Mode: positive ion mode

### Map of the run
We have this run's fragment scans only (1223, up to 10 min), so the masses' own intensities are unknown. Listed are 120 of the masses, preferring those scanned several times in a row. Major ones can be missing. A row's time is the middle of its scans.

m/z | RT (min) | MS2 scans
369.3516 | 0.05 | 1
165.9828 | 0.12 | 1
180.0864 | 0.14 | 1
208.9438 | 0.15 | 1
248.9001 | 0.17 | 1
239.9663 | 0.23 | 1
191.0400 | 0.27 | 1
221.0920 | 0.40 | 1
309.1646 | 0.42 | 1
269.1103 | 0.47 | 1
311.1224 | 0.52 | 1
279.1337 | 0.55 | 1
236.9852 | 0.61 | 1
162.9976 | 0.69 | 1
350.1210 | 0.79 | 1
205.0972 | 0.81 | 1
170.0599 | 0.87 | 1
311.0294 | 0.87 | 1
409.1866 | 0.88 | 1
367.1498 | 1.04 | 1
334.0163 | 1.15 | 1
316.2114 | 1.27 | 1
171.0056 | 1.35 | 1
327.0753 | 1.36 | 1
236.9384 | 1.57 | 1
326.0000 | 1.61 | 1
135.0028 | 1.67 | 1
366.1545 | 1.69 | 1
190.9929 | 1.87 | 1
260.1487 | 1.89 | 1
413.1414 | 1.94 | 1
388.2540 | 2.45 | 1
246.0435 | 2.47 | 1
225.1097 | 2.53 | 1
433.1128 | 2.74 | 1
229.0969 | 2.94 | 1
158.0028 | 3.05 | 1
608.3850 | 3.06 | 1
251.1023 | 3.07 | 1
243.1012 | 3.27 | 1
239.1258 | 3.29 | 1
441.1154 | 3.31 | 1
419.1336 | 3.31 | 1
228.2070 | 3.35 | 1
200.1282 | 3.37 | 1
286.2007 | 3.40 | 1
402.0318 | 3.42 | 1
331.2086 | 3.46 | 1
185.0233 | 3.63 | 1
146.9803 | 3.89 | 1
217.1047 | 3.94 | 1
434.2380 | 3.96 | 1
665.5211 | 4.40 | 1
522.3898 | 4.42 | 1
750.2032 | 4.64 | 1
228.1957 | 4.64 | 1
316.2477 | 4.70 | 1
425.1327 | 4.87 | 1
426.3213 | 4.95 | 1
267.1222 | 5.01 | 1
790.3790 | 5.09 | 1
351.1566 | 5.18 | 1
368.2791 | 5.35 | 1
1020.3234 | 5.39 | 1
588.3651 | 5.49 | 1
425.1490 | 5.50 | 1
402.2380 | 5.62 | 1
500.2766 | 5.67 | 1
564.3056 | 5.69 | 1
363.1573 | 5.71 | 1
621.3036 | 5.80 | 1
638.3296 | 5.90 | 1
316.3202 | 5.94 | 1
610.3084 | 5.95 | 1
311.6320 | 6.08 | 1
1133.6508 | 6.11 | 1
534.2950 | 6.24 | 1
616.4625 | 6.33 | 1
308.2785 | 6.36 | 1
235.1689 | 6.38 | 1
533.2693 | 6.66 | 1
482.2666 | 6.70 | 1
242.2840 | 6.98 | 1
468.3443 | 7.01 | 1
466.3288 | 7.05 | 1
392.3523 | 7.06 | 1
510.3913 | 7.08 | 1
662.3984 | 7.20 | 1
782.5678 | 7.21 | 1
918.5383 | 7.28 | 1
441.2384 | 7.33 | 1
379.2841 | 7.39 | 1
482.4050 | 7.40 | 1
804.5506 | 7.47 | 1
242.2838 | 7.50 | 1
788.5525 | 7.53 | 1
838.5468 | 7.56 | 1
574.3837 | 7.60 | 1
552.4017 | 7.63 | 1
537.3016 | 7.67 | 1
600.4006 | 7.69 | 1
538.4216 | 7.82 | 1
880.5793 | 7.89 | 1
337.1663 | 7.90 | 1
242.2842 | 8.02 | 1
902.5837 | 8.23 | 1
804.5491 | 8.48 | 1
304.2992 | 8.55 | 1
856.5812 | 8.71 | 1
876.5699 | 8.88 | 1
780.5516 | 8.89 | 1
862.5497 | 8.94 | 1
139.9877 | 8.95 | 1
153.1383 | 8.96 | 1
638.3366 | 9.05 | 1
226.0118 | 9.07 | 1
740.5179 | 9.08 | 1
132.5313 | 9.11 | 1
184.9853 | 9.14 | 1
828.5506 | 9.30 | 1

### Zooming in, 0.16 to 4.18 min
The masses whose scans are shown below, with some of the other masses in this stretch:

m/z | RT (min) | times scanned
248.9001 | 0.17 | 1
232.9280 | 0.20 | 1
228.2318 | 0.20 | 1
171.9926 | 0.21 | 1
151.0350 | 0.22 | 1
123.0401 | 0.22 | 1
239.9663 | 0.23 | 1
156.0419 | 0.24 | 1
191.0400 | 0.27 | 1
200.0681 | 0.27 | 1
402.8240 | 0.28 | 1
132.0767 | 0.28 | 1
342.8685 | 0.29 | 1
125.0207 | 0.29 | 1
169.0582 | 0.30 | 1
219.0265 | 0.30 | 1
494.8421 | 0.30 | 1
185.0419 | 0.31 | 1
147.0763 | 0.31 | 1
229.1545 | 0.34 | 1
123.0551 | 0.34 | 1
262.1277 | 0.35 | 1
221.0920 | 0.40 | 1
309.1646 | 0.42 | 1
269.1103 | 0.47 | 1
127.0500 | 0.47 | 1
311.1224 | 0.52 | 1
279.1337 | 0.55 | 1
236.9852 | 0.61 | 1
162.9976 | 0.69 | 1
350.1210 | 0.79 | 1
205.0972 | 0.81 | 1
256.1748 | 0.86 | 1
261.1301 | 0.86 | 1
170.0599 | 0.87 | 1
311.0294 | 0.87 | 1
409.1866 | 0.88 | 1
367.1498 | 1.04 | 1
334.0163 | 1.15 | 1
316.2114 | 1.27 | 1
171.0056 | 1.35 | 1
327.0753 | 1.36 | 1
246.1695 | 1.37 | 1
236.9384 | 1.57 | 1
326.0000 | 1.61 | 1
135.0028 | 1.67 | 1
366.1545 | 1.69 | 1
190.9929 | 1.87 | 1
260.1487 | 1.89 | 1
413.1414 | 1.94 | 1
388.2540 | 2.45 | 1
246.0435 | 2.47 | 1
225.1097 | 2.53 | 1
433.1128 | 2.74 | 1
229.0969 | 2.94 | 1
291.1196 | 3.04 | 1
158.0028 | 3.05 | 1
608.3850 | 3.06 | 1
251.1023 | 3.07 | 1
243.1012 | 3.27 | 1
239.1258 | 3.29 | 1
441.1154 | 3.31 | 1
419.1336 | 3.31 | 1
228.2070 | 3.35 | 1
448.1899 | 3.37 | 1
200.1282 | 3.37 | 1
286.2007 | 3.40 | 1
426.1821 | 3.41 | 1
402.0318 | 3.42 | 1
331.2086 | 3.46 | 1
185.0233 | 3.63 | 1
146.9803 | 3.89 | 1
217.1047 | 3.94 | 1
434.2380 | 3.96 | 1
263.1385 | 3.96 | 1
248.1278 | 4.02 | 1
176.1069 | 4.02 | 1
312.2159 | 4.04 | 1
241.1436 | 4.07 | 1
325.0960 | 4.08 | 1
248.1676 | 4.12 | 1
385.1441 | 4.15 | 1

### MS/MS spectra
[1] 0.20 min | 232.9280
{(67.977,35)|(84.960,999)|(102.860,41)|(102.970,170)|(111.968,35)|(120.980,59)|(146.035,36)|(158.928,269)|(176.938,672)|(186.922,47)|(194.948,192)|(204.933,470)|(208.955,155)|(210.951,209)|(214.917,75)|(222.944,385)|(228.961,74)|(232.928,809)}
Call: Reads as inorganic or metal-containing ion.

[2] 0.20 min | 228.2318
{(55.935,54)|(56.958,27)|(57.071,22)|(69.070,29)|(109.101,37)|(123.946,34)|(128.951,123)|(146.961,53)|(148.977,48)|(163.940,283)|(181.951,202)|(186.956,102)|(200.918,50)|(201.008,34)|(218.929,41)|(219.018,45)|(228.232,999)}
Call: Reads as inorganic or metal-containing ion.

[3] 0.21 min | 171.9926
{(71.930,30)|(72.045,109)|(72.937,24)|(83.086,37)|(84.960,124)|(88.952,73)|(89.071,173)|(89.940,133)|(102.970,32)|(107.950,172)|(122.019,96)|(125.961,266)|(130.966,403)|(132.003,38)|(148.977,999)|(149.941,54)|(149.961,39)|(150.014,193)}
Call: Reads as inorganic or metal-containing ion.

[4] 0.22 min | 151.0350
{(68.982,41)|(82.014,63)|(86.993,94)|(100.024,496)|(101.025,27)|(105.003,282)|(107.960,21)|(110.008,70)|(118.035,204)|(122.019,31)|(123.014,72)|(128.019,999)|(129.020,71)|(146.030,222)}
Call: Likely magnesium adduct ion: MgC5H7N2O2+.

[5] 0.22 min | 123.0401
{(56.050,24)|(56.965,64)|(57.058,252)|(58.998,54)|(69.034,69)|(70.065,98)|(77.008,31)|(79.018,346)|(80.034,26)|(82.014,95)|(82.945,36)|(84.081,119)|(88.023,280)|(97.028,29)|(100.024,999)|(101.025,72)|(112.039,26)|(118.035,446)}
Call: Likely magnesium adduct ion: MgC4H7N2O+.

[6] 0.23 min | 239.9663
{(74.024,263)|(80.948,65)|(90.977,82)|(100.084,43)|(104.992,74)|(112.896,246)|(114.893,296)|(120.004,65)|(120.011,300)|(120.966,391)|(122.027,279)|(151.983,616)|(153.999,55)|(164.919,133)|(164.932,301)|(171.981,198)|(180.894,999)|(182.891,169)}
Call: Reads as inorganic or metal-containing ion.

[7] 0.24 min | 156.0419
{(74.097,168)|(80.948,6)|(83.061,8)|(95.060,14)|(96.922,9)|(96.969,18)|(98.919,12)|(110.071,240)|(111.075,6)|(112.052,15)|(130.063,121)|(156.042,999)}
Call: Reads as inorganic or metal-containing ion. A better scan would help confirm this.

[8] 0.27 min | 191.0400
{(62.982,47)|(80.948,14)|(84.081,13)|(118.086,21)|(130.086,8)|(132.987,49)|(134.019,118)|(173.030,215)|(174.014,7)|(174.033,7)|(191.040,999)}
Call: Precursor loses H2O to 173.030. No formula scored well. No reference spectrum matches.

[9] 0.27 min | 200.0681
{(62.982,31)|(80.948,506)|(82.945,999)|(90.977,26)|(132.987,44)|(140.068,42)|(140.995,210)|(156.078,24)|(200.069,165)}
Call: Best ion formula, uncertain: C7H15KNO3+. Another ion of the same compound would help confirm this. Some main peaks are unassigned, so the spectrum may be mixed.

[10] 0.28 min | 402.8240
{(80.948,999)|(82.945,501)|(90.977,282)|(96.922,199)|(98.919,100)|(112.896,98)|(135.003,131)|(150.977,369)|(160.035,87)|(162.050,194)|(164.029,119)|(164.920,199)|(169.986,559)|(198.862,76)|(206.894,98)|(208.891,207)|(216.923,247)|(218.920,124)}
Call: Reads as inorganic or metal-containing ion.

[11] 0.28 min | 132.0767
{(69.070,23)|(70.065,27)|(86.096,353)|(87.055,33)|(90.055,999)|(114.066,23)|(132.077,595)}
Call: Likely Creatine, CN(CC(=O)O)C(=N)N (C4H9N3O2, [M+H]+).
Peaks: 132.077: C4H10N3O2+ (precursor) | 90.055: C3H8NO2+
Chance of each structure for C4H9N3O2 [M+H]+: Creatine, CN(CC(=O)O)C(=N)N, p=0.89 | none of these, p=0.11

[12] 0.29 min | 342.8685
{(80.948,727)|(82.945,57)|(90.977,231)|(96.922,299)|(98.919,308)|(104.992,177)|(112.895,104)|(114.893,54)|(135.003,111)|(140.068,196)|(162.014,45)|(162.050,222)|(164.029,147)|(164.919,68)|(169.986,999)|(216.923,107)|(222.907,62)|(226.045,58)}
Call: Reads as inorganic or metal-containing ion. A better scan would help confirm this.

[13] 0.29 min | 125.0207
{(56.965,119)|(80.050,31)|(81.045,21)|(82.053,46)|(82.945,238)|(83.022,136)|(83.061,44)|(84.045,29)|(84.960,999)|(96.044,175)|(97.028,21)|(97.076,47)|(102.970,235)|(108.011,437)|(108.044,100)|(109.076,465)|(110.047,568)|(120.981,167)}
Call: No formula scored well. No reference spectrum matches.

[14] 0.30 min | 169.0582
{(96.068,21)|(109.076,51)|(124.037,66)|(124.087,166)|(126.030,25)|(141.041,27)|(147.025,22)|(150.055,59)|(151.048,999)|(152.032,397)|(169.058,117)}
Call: Likely Glutamine, NC(=O)CCC(N)C(=O)O (C5H10N2O3, [M+Na]+).
Peaks: 169.058: C5H10N2NaO3+ (precursor) | 152.032: C5H7NNaO3+ | 151.048: C5H8N2NaO2+ | 124.037: C4H7NNaO2+
Chance of each structure for C5H10N2O3 [M+Na]+: Glutamine, NC(=O)CCC(N)C(=O)O, p=0.82 | none of these, p=0.18

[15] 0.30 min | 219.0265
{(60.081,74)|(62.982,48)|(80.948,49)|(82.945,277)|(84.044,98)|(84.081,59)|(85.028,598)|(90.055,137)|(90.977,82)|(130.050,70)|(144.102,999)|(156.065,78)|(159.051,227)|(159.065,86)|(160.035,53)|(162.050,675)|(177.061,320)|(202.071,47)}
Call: Best ion formula, uncertain: C6H12KO6+. Another ion of the same compound would help confirm this. Some main peaks are unassigned, so the spectrum may be mixed.

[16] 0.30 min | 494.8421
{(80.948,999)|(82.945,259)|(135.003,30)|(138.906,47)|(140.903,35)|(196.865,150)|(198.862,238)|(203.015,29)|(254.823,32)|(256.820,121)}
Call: Reads as inorganic or metal-containing ion.

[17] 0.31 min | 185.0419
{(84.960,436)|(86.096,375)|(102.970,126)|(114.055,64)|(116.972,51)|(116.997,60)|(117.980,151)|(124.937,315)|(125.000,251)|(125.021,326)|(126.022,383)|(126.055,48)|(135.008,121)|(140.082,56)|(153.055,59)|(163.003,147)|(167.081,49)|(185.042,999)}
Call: Precursor loses C2H4O2 to 125.021. No formula scored well. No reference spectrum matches.

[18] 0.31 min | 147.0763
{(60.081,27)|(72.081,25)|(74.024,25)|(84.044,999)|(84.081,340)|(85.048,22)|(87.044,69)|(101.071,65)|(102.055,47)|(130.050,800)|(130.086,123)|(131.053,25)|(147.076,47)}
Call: Elutes with scan 14, and together they fit one molecule, C5H10N2O3, as [M+Na]+ there and [M+H]+ here. [M+H]+, C5H10N2O3, N=C(O)CCC(N)C(=O)O, Glutamine [level 2].
Peaks: 147.076: C5H11N2O3+ (precursor) | 130.050: C5H8NO3+ | 102.055: C4H8NO2+ | 101.071: C4H9N2O+ | 84.044: C4H6NO+

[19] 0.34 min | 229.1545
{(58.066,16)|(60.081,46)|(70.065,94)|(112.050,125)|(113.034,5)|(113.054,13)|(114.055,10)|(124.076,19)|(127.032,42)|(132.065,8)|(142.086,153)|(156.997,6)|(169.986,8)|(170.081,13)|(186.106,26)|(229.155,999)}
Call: Likely Tmap, CC(C(=O)N1CCCC1C(=O)[O-])[N+](C)(C)C (C11H21N2O3, [M]+).
Peaks: 229.155: C11H21N2O3+ (precursor) | 170.081: C8H12NO3+ | 142.086: C7H12NO2+ | 132.065: C5H10NO3+ | 124.076: C7H10NO+ | 70.065: C4H8N+ pyrrolinium (proline/pyrrolidine immonium) | 60.081: C3H10N+ protonated trimethylamine | 58.066: C3H8N+
Chance of each structure for C11H20N2O3 [M]+: Tmap, CC(C(=O)N1CCCC1C(=O)[O-])[N+](C)(C)C, p=0.70 | none of these, p=0.30

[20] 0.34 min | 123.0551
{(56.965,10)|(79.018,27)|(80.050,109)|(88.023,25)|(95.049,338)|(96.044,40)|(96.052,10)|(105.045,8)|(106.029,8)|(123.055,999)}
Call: Composition C6H7N2O+; not identified further.

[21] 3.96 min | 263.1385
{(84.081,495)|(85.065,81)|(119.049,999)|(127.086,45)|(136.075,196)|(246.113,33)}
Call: Precursor ion composition C14H19N2O3+; no structure assigned.
Peaks: 136.075: C8H10NO+ | 127.086: C6H11N2O+ | 119.049: C8H7O+ | 85.065: C5H9O+ | 84.081: C5H10N+

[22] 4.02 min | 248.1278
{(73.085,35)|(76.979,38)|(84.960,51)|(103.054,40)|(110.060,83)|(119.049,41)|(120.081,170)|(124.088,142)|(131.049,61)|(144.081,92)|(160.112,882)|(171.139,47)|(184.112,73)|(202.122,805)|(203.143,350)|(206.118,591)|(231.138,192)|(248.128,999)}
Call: Likely formula C14H17NO3 ([M+H]+, ion C14H18NO3+). Class: Carboxylic acids and derivatives.
Peaks: 248.128: C14H18NO3+ (precursor) | 206.118: C12H16NO2+ | 202.122: C13H16NO+ | 184.112: C13H14N+ | 160.112: C11H14N+ | 144.081: C10H10N+ | 131.049: C9H7O+ | 120.081: C8H10N+ | 119.049: C8H7O+ | 110.060: C6H8NO+ | 103.054: C8H7+
Chance of each structure for C14H17NO3 [M+H]+: 2-(4-oxopent-2-en-2-ylamino)-3-phenylpropanoic acid, CC(=O)C=C(C)NC(Cc1ccccc1)C(=O)O, p=0.44 | none of these, p=0.56

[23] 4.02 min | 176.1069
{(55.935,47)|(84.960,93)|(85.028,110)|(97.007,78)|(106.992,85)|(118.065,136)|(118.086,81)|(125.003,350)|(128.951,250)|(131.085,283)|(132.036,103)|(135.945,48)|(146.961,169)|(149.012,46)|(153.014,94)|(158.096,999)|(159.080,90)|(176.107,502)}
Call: Composition C11H14NO+; not identified further.
Peaks: 176.107: C11H14NO+ (precursor) | 159.080: C11H11O+ | 158.096: C11H12N+ | 131.085: C10H11+ | 118.065: C8H8N+

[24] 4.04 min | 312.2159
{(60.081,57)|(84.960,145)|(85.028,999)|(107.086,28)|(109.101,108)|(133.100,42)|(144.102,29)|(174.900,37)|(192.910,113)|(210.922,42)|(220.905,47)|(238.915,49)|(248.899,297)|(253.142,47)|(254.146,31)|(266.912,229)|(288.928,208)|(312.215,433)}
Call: Lipid: CAR 10:2 (C17H29NO4, [M+H]+).
Peaks: 312.215: C17H30NO4+ (precursor) | 133.100: C10H13+ | 109.101: C8H13+ | 85.028: C4H5O2+ | 60.081: C3H10N+

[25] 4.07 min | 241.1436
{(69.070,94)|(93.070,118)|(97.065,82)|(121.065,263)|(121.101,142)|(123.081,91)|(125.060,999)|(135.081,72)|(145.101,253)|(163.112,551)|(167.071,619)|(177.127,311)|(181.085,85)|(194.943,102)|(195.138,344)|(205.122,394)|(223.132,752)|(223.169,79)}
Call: Likely formula C13H20O4 ([M+H]+, ion C13H21O4+).
Peaks: 223.132: C13H19O3+ | 205.122: C13H17O2+ | 195.138: C12H19O2+ | 181.085: C10H13O3+ | 177.127: C12H17O+ | 167.071: C9H11O3+ | 163.112: C11H15O+ | 145.101: C11H13+ | 135.081: C9H11O+ | 125.060: C7H9O2+ | 123.081: C8H11O+ | 121.101: C9H13+ | 121.065: C8H9O+ | 97.065: C6H9O+ | 93.070: C7H9+ | 69.070: C5H9+

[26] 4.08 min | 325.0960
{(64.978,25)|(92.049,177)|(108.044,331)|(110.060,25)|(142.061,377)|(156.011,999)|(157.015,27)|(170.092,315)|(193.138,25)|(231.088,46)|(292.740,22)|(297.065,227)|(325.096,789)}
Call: Likely formula C13H16N4O4S ([M+H]+, ion C13H17N4O4S+).
Peaks: 325.096: C13H17N4O4S+ (precursor) | 297.065: C11H13N4O4S+ | 231.088: C11H11N4O2+ | 170.092: C7H12N3O2+ | 156.011: C6H6NO2S+ | 142.061: C5H8N3O2+ | 108.044: C6H6NO+ | 92.049: C6H6N+
Chance of each structure for C13H16N4O4S [M+H]+: CCOc1nc(NS(=O)(=O)c2ccc(N)cc2)cc(OC)n1 (in silico), p=0.09 | CCOc1cc(NS(=O)(=O)c2ccc(N)cc2)nc(OC)n1 (in silico), p=0.05 | CCOc1cc(OC)nc(NS(=O)(=O)c2ccc(N)cc2)n1 (in silico), p=0.03 | none of these, p=0.83

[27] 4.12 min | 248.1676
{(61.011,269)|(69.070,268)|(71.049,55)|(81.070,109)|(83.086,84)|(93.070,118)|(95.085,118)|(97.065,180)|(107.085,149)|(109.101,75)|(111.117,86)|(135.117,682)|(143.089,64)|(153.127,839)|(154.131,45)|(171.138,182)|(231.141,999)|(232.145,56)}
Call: Composition C12H26NO2S+; not identified further.
Peaks: 231.141: C12H23O2S+ | 171.138: C10H19O2+ | 153.127: C10H17O+ | 143.089: C8H15S+ | 135.117: C10H15+ | 111.117: C8H15+ | 109.101: C8H13+ | 107.085: C8H11+ | 97.065: C6H9O+ | 95.085: C7H11+ | 93.070: C7H9+ | 83.086: C6H11+ | 81.070: C6H9+ | 71.049: C4H7O+ | 69.070: C5H9+ | 61.011: C2H5S+

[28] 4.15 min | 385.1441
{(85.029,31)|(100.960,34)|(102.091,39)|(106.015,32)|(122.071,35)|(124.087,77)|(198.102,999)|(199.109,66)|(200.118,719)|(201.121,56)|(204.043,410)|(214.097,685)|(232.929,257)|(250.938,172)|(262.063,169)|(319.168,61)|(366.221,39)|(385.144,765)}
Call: Likely formula C18H20N6O2S ([M+H]+, ion C18H21N6O2S+).
Peaks: 385.144: C18H21N6O2S+ (precursor) | 214.097: C12H12N3O+ | 200.118: C12H14N3+ | 124.087: C6H10N3+
Chance of each structure for C18H20N6O2S [M+H]+: Cc1cc(C)nc(Nc2ccc(S(=O)(=O)Nc3nc(C)cc(C)n3)cc2)n1 (in silico), p=0.23 | none of these, p=0.77

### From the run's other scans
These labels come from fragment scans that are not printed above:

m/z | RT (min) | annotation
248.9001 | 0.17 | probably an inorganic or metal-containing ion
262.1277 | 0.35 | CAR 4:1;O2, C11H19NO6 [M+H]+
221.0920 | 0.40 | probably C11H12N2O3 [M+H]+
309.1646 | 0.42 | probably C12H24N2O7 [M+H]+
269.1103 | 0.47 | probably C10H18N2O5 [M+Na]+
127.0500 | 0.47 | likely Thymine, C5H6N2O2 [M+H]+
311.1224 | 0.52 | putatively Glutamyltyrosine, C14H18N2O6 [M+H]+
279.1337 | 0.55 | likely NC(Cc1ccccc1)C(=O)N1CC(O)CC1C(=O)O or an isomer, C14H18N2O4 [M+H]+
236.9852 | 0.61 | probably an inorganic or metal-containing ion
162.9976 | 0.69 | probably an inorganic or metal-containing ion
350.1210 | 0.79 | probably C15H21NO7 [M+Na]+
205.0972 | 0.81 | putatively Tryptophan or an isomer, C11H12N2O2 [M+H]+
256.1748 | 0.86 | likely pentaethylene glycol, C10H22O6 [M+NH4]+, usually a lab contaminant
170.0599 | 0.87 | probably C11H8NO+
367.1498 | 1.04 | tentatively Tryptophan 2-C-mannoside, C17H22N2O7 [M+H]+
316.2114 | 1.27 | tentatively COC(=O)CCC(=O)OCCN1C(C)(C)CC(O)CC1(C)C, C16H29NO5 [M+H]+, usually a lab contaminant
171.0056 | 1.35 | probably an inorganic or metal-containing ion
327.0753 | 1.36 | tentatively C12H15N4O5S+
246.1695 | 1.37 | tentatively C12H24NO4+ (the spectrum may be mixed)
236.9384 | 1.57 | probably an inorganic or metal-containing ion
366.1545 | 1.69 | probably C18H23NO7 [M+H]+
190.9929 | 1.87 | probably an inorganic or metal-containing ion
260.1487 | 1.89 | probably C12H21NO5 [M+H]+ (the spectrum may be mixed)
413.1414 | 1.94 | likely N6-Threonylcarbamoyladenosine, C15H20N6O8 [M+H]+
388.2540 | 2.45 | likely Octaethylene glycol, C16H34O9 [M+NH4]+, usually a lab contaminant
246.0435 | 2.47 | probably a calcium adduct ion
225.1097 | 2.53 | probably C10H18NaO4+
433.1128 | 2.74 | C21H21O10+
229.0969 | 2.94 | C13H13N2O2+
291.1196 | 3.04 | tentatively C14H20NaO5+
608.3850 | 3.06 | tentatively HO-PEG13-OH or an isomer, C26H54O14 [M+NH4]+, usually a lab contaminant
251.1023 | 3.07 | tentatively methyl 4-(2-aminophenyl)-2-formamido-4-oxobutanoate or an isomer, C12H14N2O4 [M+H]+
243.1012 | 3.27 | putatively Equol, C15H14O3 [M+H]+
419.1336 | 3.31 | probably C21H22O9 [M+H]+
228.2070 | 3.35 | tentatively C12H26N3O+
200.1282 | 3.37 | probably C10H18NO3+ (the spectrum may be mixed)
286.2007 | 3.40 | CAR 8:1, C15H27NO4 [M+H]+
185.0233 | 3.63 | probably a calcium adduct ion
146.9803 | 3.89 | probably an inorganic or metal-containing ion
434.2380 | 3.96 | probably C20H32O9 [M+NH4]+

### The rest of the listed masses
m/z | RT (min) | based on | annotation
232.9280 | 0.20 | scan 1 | probably an inorganic or metal-containing ion
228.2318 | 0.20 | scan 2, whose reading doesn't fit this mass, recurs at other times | unassigned (perhaps background, or a peak's tail)
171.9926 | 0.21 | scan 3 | probably an inorganic or metal-containing ion
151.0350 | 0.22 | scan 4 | probably a magnesium adduct ion
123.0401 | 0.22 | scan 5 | probably a magnesium adduct ion
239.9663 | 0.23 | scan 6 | probably an inorganic or metal-containing ion
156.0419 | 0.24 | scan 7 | probably an inorganic or metal-containing ion
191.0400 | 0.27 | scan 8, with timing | probably [M+2Na-H]+ of the molecule that gives 147.0763 (putatively Glutamine)
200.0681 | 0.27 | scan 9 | tentatively C7H15KNO3+ (the spectrum may be mixed)
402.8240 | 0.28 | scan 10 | probably an inorganic or metal-containing ion
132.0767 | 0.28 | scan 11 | likely Creatine, C4H9N3O2 [M+H]+
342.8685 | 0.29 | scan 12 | probably an inorganic or metal-containing ion
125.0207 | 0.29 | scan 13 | unassigned
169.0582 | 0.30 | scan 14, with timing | probably [M+Na]+ of the molecule that gives 147.0763 (putatively Glutamine)
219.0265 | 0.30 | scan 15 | tentatively C6H12KO6+ (the spectrum may be mixed)
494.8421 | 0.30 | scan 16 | probably an inorganic or metal-containing ion
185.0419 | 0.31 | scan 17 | unassigned
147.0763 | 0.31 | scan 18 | putatively Glutamine, C5H10N2O3 [M+H]+
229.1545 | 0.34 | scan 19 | likely Tmap, C11H21N2O3 [M]+
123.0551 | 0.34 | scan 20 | probably C6H7N2O+
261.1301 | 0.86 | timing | probably [M+Na]+ of the molecule that gives 256.1748 (likely pentaethylene glycol), usually a lab contaminant
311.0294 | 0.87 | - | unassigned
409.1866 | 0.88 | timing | probably [2M+H]+ of the molecule that gives 205.0972 (putatively Tryptophan or an isomer)
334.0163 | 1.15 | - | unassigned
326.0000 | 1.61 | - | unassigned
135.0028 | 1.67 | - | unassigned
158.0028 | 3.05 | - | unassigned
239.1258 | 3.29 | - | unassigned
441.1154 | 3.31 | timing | probably [M+Na]+ of the molecule that gives 419.1336 (C21H22O9)
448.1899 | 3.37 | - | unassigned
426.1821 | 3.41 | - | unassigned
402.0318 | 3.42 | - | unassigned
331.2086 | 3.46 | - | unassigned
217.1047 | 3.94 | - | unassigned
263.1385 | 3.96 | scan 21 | C14H19N2O3+
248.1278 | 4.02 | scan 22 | probably C14H17NO3 [M+H]+
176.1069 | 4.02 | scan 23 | C11H14NO+
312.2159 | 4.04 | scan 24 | CAR 10:2, C17H29NO4 [M+H]+
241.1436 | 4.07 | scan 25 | probably C13H20O4 [M+H]+
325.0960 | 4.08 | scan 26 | probably C13H16N4O4S [M+H]+
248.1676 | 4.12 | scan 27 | C12H26NO2S+
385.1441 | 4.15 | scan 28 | probably C18H20N6O2S [M+H]+

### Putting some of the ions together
- At 0.31 min, 3 masses probably come from one molecule, putatively Glutamine (C5H10N2O3): 147.0763 [M+H]+, 169.0582 [M+Na]+ and 191.0400 [M+2Na-H]+.
- At 0.81 min, 2 masses probably come from one molecule, putatively Tryptophan or an isomer (C11H12N2O2): 205.0972 [M+H]+ and 409.1866 [2M+H]+.
- At 0.86 min, 2 masses probably come from one molecule, likely pentaethylene glycol (C10H22O6), usually a lab contaminant: 256.1748 [M+NH4]+ and 261.1301 [M+Na]+.
- At 3.31 min, 2 masses probably come from one molecule, C21H22O9: 419.1336 [M+H]+ and 441.1154 [M+Na]+.